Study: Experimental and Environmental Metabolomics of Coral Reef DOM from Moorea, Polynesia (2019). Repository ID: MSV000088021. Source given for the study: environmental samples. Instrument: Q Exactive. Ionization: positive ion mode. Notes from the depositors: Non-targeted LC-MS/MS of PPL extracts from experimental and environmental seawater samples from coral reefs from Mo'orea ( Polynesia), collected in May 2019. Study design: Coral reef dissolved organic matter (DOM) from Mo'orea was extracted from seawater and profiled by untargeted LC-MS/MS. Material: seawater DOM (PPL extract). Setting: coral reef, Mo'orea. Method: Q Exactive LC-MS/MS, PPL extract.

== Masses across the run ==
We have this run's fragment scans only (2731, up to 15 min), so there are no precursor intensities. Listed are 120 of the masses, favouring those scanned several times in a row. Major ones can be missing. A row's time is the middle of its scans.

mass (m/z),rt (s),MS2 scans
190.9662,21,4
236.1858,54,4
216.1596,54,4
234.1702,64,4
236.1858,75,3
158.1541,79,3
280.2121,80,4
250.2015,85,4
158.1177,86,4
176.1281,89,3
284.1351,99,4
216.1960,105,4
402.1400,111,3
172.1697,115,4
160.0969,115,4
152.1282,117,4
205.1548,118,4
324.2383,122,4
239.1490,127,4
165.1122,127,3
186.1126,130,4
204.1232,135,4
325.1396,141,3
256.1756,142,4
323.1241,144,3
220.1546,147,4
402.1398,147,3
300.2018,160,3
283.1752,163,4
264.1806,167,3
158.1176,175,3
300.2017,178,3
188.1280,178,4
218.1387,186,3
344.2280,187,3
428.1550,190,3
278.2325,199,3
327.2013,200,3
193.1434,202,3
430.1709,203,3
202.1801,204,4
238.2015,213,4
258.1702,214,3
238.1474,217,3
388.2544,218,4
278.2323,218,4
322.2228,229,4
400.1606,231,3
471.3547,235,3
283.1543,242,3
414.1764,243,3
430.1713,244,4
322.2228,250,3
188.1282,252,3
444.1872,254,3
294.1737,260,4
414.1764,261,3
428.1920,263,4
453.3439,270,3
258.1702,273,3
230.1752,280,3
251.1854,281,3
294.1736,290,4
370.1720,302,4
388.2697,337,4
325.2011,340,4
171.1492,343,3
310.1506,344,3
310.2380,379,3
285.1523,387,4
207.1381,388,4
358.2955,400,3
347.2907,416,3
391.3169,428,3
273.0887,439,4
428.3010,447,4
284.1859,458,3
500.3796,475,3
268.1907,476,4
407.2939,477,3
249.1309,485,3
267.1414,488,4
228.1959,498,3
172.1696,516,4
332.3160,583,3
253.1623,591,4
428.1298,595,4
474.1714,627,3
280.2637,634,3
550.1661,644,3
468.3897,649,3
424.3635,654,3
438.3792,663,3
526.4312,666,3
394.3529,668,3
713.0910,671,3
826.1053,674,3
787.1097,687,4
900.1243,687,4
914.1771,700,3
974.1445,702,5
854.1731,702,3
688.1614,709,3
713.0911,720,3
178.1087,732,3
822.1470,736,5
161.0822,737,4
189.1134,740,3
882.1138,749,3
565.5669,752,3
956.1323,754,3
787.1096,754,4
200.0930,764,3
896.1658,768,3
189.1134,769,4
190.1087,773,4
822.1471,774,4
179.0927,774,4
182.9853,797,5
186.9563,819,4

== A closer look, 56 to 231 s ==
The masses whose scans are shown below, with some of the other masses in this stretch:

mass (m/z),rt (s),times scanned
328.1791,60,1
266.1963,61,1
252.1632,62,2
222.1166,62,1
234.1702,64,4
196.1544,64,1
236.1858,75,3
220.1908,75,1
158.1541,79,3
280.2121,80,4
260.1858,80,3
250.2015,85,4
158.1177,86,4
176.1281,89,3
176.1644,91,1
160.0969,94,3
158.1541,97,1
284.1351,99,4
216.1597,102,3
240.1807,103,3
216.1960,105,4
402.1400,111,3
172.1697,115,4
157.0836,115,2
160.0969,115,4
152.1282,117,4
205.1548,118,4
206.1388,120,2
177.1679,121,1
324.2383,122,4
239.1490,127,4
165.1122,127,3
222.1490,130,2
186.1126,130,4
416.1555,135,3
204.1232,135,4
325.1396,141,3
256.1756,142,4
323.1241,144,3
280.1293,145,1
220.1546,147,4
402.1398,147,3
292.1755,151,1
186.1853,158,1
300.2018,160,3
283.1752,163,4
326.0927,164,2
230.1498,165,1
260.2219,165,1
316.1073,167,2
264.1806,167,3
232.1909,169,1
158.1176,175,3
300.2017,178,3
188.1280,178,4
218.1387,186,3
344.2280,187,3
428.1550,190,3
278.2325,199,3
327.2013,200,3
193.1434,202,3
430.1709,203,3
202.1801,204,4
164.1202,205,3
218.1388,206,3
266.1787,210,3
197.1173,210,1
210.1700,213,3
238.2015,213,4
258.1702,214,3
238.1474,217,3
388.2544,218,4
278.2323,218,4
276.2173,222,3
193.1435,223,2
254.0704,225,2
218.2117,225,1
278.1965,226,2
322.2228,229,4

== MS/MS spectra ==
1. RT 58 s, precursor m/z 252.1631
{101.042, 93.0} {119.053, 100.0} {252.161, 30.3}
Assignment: Formula candidates: C11H26NO3S+ 0.72. If right, neutral C11H25NO3S, [M+H]+. Assuming C11H26NO3S+: assigned ions: 119.053 C5H11OS+, 101.042 C5H9S+. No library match.

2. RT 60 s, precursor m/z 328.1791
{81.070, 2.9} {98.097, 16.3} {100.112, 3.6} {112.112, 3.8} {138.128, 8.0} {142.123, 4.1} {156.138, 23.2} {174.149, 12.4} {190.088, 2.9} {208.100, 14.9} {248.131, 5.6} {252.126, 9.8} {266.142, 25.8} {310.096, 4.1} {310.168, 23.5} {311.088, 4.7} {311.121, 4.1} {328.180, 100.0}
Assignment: Mass differences fit H2O to 310.168. Fragments with one fitting formula: 174.149 C9H20NO2+, 156.138 C9H18NO+, 142.123 C8H16NO+, 138.128 C9H16N+, 112.112 C7H14N+, 100.112 C6H14N+, 98.097 C6H12N+, 81.070 C6H9+. Formula candidates: C13H30NO6S+ 0.26. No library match.

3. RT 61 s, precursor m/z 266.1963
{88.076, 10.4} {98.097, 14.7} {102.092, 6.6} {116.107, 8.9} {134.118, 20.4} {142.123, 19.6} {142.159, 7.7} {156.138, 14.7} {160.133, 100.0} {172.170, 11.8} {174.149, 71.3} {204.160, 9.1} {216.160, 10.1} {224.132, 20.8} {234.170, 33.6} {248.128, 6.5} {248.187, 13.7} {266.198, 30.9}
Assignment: Ion formula C12H28NO5+; adduct and structure open. Estimated probability 0.96.
Annotated peaks:
- 266.198 C12H28NO5+ precursor
- 248.187 C12H26NO4+ (H2O lost)
- 234.170 C11H24NO4+ (CH4O lost)
- 216.160 C11H22NO3+
- 204.160 C10H22NO3+ (C2H6O2 lost)
- 174.149 C9H20NO2+ (C3H8O3 lost)
- 172.170 C10H22NO+ (C2H6O4 lost)
- 160.133 C8H18NO2+
- 156.138 C9H18NO+
- 142.159 C9H20N+
- 142.123 C8H16NO+
- 134.118 C6H16NO2+
- 116.107 C6H14NO+
- 102.092 C5H12NO+
- 98.097 C6H12N+
- 88.076 C4H10NO+

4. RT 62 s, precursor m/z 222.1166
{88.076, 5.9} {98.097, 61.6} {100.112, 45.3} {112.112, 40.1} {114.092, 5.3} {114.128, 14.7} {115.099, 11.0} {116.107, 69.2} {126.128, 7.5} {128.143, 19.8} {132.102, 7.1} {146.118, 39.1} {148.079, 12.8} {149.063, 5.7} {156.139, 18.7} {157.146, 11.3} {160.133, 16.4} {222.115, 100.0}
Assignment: Fragments with one fitting formula: 160.133 C8H18NO2+, 156.139 C9H18NO+, 146.118 C7H16NO2+, 132.102 C6H14NO2+, 128.143 C8H18N+, 126.128 C8H16N+, 116.107 C6H14NO+, 114.128 C7H16N+, 114.092 C6H12NO+, 112.112 C7H14N+, 100.112 C6H14N+, 98.097 C6H12N+, 88.076 C4H10NO+. Formula candidates: C9H20NO3S+ 0.41. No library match.

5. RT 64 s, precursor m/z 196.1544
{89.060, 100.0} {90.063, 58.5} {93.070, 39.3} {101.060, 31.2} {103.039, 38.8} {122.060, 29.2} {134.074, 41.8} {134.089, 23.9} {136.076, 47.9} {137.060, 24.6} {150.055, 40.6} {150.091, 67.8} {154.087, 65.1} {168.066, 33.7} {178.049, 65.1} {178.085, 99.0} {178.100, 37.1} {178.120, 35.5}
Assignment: Ion formula probably C8H22NO4+. A better scan would help confirm this.

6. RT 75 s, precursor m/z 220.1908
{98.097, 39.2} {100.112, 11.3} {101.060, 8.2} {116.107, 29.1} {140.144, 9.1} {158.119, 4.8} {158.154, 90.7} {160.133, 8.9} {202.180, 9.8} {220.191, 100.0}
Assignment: Ion formula C11H26NO3+; adduct and structure open. Estimated probability 0.98.
Annotated peaks:
- 220.191 C11H26NO3+ precursor
- 202.180 C11H24NO2+ (H2O lost)
- 160.133 C8H18NO2+ (C3H8O lost)
- 158.154 C9H20NO+ (C2H6O2 lost)
- 158.119 C8H16NO2+
- 140.144 C9H18N+
- 116.107 C6H14NO+
- 101.060 C5H9O2+
- 100.112 C6H14N+
- 98.097 C6H12N+

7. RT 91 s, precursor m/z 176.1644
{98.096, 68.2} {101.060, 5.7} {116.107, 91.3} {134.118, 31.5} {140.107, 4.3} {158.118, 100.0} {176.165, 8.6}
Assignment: Ion C9H22NO2+, likely [M+H]+ of C9H21NO2; structure open. Estimated probability 0.93.
Annotated peaks:
- 176.165 C9H22NO2+ precursor
- 134.118 C6H16NO2+ (C3H6 lost)
- 116.107 C6H14NO+ (C3H8O lost)
- 98.096 C6H12N+

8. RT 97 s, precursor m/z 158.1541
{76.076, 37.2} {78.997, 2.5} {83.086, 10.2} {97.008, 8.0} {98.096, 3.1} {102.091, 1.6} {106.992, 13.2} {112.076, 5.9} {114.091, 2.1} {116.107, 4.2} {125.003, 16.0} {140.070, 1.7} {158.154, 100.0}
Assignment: Ion C9H20NO+, likely [M+H]+ of C9H19NO; structure open. Estimated probability 0.93.
Annotated peaks:
- 158.154 C9H20NO+ precursor
- 116.107 C6H14NO+ (C3H6 lost)
- 114.091 C6H12NO+ (C3H8 lost)
- 102.091 C5H12NO+ (C4H8 lost)
- 98.096 C6H12N+ (C3H8O lost)
- 83.086 C6H11+ (C3H9NO lost)
- 76.076 C3H10NO+ (C6H10 lost)

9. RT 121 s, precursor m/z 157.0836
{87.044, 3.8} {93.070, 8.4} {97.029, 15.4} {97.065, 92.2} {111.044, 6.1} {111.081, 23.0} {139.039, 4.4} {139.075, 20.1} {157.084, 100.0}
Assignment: Ion C6H14NaO3+, likely [M+Na]+ of C6H14O3; structure open. Another ion of the same compound would help confirm this. Estimated probability 0.90.
Annotated peaks:
- 157.084 C6H14NaO3+ precursor
- 97.065 C6H9O+
- 87.044 C4H7O2+

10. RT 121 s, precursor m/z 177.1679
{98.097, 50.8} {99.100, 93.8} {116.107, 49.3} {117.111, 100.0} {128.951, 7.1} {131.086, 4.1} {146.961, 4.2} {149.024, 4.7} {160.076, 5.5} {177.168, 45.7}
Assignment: Ion formula C9H22NO2+; adduct and structure open. The selected precursor is its M+1 isotope peak.

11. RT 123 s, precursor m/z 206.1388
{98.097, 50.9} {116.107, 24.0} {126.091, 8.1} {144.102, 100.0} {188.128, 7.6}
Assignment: Ion formula C9H20NO4+; adduct and structure open. Estimated probability 1.00.
Annotated peaks:
- 188.128 C9H18NO3+ (H2O lost)
- 144.102 C7H14NO2+ (C2H6O2 lost)
- 126.091 C7H12NO+
- 116.107 C6H14NO+ (C3H6O3 lost)
- 98.097 C6H12N+

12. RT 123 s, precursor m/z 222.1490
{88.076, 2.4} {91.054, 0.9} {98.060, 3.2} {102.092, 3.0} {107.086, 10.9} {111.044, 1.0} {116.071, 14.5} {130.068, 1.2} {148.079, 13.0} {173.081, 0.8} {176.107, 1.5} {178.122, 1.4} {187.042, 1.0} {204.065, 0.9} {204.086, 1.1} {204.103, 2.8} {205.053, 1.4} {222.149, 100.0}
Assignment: Ion formula probably C13H20NO2+. Estimated probability 0.71.
Annotated peaks:
- 222.149 C13H20NO2+ precursor
- 178.122 C11H16NO+ (C2H4O lost)
- 176.107 C11H14NO+ (C2H6O lost)
- 116.071 C5H10NO2+
- 111.044 C6H7O2+
- 107.086 C8H11+
- 102.092 C5H12NO+
- 98.060 C5H8NO+
- 91.054 C7H7+
- 88.076 C4H10NO+

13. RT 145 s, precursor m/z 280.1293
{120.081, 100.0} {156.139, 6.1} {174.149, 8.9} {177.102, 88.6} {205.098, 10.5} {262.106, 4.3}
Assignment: Ion C13H18N3O4+, likely [M+H]+ of C13H17N3O4; structure open. Estimated probability 0.97. Likely class: Carboxylic acids and derivatives.
Annotated peaks:
- 205.098 C11H13N2O2+ (C2H5NO2 lost)
- 177.102 C10H13N2O+
- 120.081 C8H10N+
Chance of each structure for C13H17N3O4 [M+H]+:
- Gly-Phe-Gly, NCC(=O)NC(Cc1ccccc1)C(=O)NCC(=O)O: 16%
- Gly-Gly-Phe, NCC(=O)NCC(=O)NC(Cc1ccccc1)C(=O)O: 7%
- Phe-Gly-Gly, NC(Cc1ccccc1)C(=O)NCC(=O)NCC(=O)O: 6%
- other: 71%

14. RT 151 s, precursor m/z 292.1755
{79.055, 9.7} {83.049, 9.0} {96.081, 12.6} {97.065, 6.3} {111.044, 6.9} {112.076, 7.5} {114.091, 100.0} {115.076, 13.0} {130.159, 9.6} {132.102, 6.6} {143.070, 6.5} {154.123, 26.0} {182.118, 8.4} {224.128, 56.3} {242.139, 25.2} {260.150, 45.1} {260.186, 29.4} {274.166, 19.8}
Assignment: Ion C13H26NO6+, likely [M+H]+ of C13H25NO6; structure open. Estimated probability 0.98.
Annotated peaks:
- 274.166 C13H24NO5+ (H2O lost)
- 260.150 C12H22NO5+ (CH4O lost)
- 242.139 C12H20NO4+
- 224.128 C12H18NO3+
- 182.118 C10H16NO2+
- 154.123 C9H16NO+
- 143.070 C7H11O3+
- 132.102 C6H14NO2+
- 130.159 C8H20N+
- 115.076 C6H11O2+
- 114.091 C6H12NO+
- 112.076 C6H10NO+
- 111.044 C6H7O2+
- 97.065 C6H9O+
- 96.081 C6H10N+
- 83.049 C5H7O+
- 79.055 C6H7+

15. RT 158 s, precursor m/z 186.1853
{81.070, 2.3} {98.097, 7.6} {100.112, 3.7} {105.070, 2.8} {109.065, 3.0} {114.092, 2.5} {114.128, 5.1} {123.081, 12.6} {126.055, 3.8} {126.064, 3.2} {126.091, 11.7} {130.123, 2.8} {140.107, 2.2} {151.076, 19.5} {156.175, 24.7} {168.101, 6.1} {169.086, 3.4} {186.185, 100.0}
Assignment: Ion C11H24NO+, likely [M+H]+ of C11H23NO; structure open.

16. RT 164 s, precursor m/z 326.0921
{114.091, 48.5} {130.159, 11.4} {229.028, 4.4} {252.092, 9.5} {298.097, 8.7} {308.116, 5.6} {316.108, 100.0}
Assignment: Fragments with one fitting formula: 114.091 C6H12NO+. Formula: undetermined. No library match.

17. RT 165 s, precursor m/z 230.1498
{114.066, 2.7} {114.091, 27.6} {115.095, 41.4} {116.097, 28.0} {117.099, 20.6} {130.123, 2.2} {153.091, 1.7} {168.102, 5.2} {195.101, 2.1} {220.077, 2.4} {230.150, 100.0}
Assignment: Fragments with one fitting formula: 130.123 C7H16NO+, 114.091 C6H12NO+, 114.066 C4H8N3O+. Formula: undetermined. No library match.

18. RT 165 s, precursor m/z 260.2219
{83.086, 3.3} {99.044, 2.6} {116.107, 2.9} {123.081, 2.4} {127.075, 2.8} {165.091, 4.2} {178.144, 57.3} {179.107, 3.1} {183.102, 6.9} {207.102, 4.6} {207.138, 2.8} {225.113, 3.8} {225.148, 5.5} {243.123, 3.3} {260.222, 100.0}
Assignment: Ion C14H30NO3+, likely [M+H]+ of C14H29NO3; structure open. Estimated probability 0.94.
Annotated peaks:
- 260.222 C14H30NO3+ precursor
- 178.144 C8H20NO3+ (C6H10 lost)
- 127.075 C7H11O2+
- 123.081 C8H11O+
- 116.107 C6H14NO+
- 99.044 C5H7O2+
- 83.086 C6H11+

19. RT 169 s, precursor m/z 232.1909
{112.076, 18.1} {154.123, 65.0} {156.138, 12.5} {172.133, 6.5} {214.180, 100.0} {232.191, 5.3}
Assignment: Ion C12H26NO3+, likely [M+H]+ of C12H25NO3; structure open. Estimated probability 0.98.
Annotated peaks:
- 232.191 C12H26NO3+ precursor
- 214.180 C12H24NO2+ (H2O lost)
- 172.133 C9H18NO2+ (C3H8O lost)
- 156.138 C9H18NO+ (C3H8O2 lost)
- 154.123 C9H16NO+
- 112.076 C6H10NO+

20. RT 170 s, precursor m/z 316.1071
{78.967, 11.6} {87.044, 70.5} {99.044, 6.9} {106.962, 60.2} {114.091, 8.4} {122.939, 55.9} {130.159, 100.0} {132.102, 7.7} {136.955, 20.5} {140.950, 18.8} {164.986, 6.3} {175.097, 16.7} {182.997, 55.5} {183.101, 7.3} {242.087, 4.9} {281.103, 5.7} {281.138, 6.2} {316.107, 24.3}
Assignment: Fragments with one fitting formula: 132.102 C6H14NO2+, 130.159 C8H20N+, 114.091 C6H12NO+, 99.044 C5H7O2+, 87.044 C4H7O2+. Formula: undetermined. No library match.

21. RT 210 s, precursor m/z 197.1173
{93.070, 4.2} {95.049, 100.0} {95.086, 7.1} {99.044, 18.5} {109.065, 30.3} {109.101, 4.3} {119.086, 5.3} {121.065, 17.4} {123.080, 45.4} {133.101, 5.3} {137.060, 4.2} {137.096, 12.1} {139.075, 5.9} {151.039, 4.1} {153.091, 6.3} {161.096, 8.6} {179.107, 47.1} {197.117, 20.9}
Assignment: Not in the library, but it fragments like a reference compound (C=CCc1cc(OC)c(O)cc1C) offset by +18.0106 = +H2O. That gives C11H17O3+. The scaffold is a hypothesis.
Annotated peaks:
- 197.117 C11H17O3+ precursor
- 179.107 C11H15O2+ (H2O lost)
- 161.096 C11H13O+ (2 H2O lost)
- 139.075 C8H11O2+ (C3H6O lost)
- 137.096 C9H13O+ (C2H4O2 lost)
- 133.101 C10H13+ (CH2O2 + H2O lost)
- 123.080 C8H11O+ (C3H6O2 lost)
- 121.065 C8H9O+ (C3H8O2 lost)
- 119.086 C9H11+ (C2H6O3 lost)
- 109.101 C8H13+ (C3H4O3 lost)
- 109.065 C7H9O+ (C4H8O2 lost)
- 95.086 C7H11+
- 95.049 C6H7O+
- 93.070 C7H9+

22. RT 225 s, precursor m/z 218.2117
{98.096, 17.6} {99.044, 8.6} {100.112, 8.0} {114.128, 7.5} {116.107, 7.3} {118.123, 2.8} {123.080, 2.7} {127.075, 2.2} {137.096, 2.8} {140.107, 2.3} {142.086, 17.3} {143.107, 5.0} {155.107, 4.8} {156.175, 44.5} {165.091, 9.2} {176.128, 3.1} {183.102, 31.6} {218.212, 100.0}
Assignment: Tentatively 2-[2-(dibutylamino)ethoxy]ethanol, CCCCN(CCCC)CCOCCO or a related isomer (C12H27NO2, [M+H]+). Estimated probability 0.50.
Annotated peaks:
- 218.212 C12H28NO2+ precursor
- 156.175 C10H22N+ (C2H6O2 lost)
- 118.123 C6H16NO+
- 116.107 C6H14NO+
- 114.128 C7H16N+
- 100.112 C6H14N+
- 98.096 C6H12N+
Chance of each structure for C12H27NO2 [M+H]+:
- 2-[2-(dibutylamino)ethoxy]ethanol, CCCCN(CCCC)CCOCCO: 22%
- other: 78%

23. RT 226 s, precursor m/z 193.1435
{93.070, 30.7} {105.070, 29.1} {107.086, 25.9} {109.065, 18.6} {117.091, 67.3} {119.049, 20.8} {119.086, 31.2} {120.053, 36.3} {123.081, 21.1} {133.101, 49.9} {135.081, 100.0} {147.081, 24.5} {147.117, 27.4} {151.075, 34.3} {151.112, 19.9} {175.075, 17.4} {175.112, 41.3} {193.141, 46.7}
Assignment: Ion C9H21O4+, likely [M+H]+ of C9H20O4; structure open.

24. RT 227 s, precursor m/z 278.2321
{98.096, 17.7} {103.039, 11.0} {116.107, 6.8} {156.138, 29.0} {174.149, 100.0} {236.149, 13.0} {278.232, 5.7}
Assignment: Ion formula probably C14H32NO4+. A better scan would help confirm this. Estimated probability 0.61.
Annotated peaks:
- 278.232 C14H32NO4+ precursor
- 174.149 C9H20NO2+
- 116.107 C6H14NO+
- 103.039 C4H7O3+
- 98.096 C6H12N+

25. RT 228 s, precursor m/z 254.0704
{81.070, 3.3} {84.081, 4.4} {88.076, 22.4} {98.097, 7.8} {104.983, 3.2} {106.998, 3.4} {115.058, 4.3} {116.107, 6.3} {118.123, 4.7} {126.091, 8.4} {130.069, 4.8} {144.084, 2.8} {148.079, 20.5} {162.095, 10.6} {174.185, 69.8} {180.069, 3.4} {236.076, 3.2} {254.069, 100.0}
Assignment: Fragments with one fitting formula: 126.091 C7H12NO+, 118.123 C6H16NO+, 116.107 C6H14NO+, 98.097 C6H12N+, 88.076 C4H10NO+, 84.081 C5H10N+. Formula: undetermined. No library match.

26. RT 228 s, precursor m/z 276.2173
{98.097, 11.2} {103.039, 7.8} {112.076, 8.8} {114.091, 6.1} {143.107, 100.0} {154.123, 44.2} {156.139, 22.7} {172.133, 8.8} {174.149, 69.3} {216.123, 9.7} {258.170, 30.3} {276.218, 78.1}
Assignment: Ion formula probably C14H30NO4+. A better scan would help confirm this. Estimated probability 0.74.
Annotated peaks:
- 276.218 C14H30NO4+ precursor
- 174.149 C9H20NO2+
- 172.133 C9H18NO2+
- 156.139 C9H18NO+
- 143.107 C8H15O2+
- 114.091 C6H12NO+
- 112.076 C6H10NO+
- 103.039 C4H7O3+
- 98.097 C6H12N+

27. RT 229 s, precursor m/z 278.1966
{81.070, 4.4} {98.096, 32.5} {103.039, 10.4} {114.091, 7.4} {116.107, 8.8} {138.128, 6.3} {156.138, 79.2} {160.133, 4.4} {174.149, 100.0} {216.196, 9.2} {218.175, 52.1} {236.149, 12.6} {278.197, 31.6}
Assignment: Ion formula probably C13H28NO5+. Estimated probability 0.83.
Annotated peaks:
- 278.197 C13H28NO5+ precursor
- 236.149 C10H22NO5+ (C3H6 lost)
- 218.175 C11H24NO3+ (C2H4O2 lost)
- 216.196 C12H26NO2+ (CH2O3 lost)
- 174.149 C9H20NO2+
- 160.133 C8H18NO2+
- 156.138 C9H18NO+
- 138.128 C9H16N+
- 116.107 C6H14NO+
- 114.091 C6H12NO+
- 103.039 C4H7O3+
- 98.096 C6H12N+
- 81.070 C6H9+

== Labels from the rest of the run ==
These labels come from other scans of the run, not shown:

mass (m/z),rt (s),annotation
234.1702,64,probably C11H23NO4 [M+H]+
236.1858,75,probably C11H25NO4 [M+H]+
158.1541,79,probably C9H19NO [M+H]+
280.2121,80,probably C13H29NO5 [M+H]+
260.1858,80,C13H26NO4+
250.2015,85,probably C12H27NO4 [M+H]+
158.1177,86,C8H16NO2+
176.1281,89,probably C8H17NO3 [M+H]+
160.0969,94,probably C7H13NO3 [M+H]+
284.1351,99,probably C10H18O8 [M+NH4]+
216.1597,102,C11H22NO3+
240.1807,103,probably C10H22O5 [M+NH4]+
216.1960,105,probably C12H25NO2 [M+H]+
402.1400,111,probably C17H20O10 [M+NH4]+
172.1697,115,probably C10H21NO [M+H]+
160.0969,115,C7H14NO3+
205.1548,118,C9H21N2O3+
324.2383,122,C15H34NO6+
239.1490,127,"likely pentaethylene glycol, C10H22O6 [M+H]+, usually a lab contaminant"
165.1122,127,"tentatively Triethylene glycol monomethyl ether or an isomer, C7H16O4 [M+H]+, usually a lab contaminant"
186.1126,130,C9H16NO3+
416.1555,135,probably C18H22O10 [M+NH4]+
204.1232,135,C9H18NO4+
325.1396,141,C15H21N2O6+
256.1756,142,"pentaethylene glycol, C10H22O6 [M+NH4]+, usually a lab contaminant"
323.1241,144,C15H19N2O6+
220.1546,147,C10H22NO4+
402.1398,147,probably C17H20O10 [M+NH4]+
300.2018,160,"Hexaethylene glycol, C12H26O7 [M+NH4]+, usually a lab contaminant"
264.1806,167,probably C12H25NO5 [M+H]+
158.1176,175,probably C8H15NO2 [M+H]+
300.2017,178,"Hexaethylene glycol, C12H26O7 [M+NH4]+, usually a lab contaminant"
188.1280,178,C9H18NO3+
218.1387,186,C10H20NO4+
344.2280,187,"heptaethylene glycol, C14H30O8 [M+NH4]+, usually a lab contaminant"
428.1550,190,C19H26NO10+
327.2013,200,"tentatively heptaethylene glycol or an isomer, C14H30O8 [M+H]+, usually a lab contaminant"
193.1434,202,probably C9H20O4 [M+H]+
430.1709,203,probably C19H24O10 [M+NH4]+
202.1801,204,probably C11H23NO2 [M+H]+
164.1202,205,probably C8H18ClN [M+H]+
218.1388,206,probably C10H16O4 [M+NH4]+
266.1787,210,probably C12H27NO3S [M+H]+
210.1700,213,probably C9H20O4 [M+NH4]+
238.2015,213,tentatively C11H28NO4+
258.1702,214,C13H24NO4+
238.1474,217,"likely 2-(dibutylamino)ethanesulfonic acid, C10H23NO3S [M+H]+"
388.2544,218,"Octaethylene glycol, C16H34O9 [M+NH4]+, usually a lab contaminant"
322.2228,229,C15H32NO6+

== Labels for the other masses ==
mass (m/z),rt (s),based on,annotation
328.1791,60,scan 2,unknown
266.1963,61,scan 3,C12H28NO5+
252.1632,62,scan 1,unknown
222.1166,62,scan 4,unknown
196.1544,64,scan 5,tentatively C8H22NO4+
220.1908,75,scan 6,C11H26NO3+
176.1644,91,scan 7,probably C9H21NO2 [M+H]+
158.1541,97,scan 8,probably C9H19NO [M+H]+
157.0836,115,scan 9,probably C6H14O3 [M+Na]+
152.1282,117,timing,probably [M+NH4]+ of the molecule that gives 157.0836 (C6H14O3)
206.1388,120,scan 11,C9H20NO4+
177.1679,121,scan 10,perhaps an isotope peak of C9H22NO2+
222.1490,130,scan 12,tentatively C13H20NO2+
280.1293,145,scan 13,probably C13H17N3O4 [M+H]+
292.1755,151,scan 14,probably C13H25NO6 [M+H]+
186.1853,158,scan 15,probably C11H23NO [M+H]+
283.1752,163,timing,"probably [M+H]+ of the molecule that gives 300.2018 (Hexaethylene glycol), usually a lab contaminant"
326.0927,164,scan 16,unknown
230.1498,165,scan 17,unknown
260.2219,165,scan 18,probably C14H29NO3 [M+H]+
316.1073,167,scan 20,unknown
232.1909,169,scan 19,probably C12H25NO3 [M+H]+
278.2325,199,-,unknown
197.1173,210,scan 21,C11H17O3+
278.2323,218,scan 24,tentatively C14H32NO4+
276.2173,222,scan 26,tentatively C14H30NO4+
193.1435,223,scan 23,probably C9H20O4 [M+H]+
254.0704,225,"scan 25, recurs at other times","unknown (perhaps background, or a peak's tail)"
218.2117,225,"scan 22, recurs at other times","tentatively 2-[2-(dibutylamino)ethoxy]ethanol or an isomer, C12H27NO2 [M+H]+ (perhaps background, or a peak's tail)"
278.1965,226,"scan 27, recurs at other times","tentatively C13H28NO5+ (perhaps background, or a peak's tail)"

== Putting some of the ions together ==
- At 115 s, 2 masses probably come from one molecule, C6H14O3: 157.0836 [M+Na]+ and 152.1282 [M+NH4]+.
- At 160 s, 2 masses probably come from one molecule, Hexaethylene glycol (C12H26O7), usually a lab contaminant: 300.2018 [M+NH4]+ and 283.1752 [M+H]+.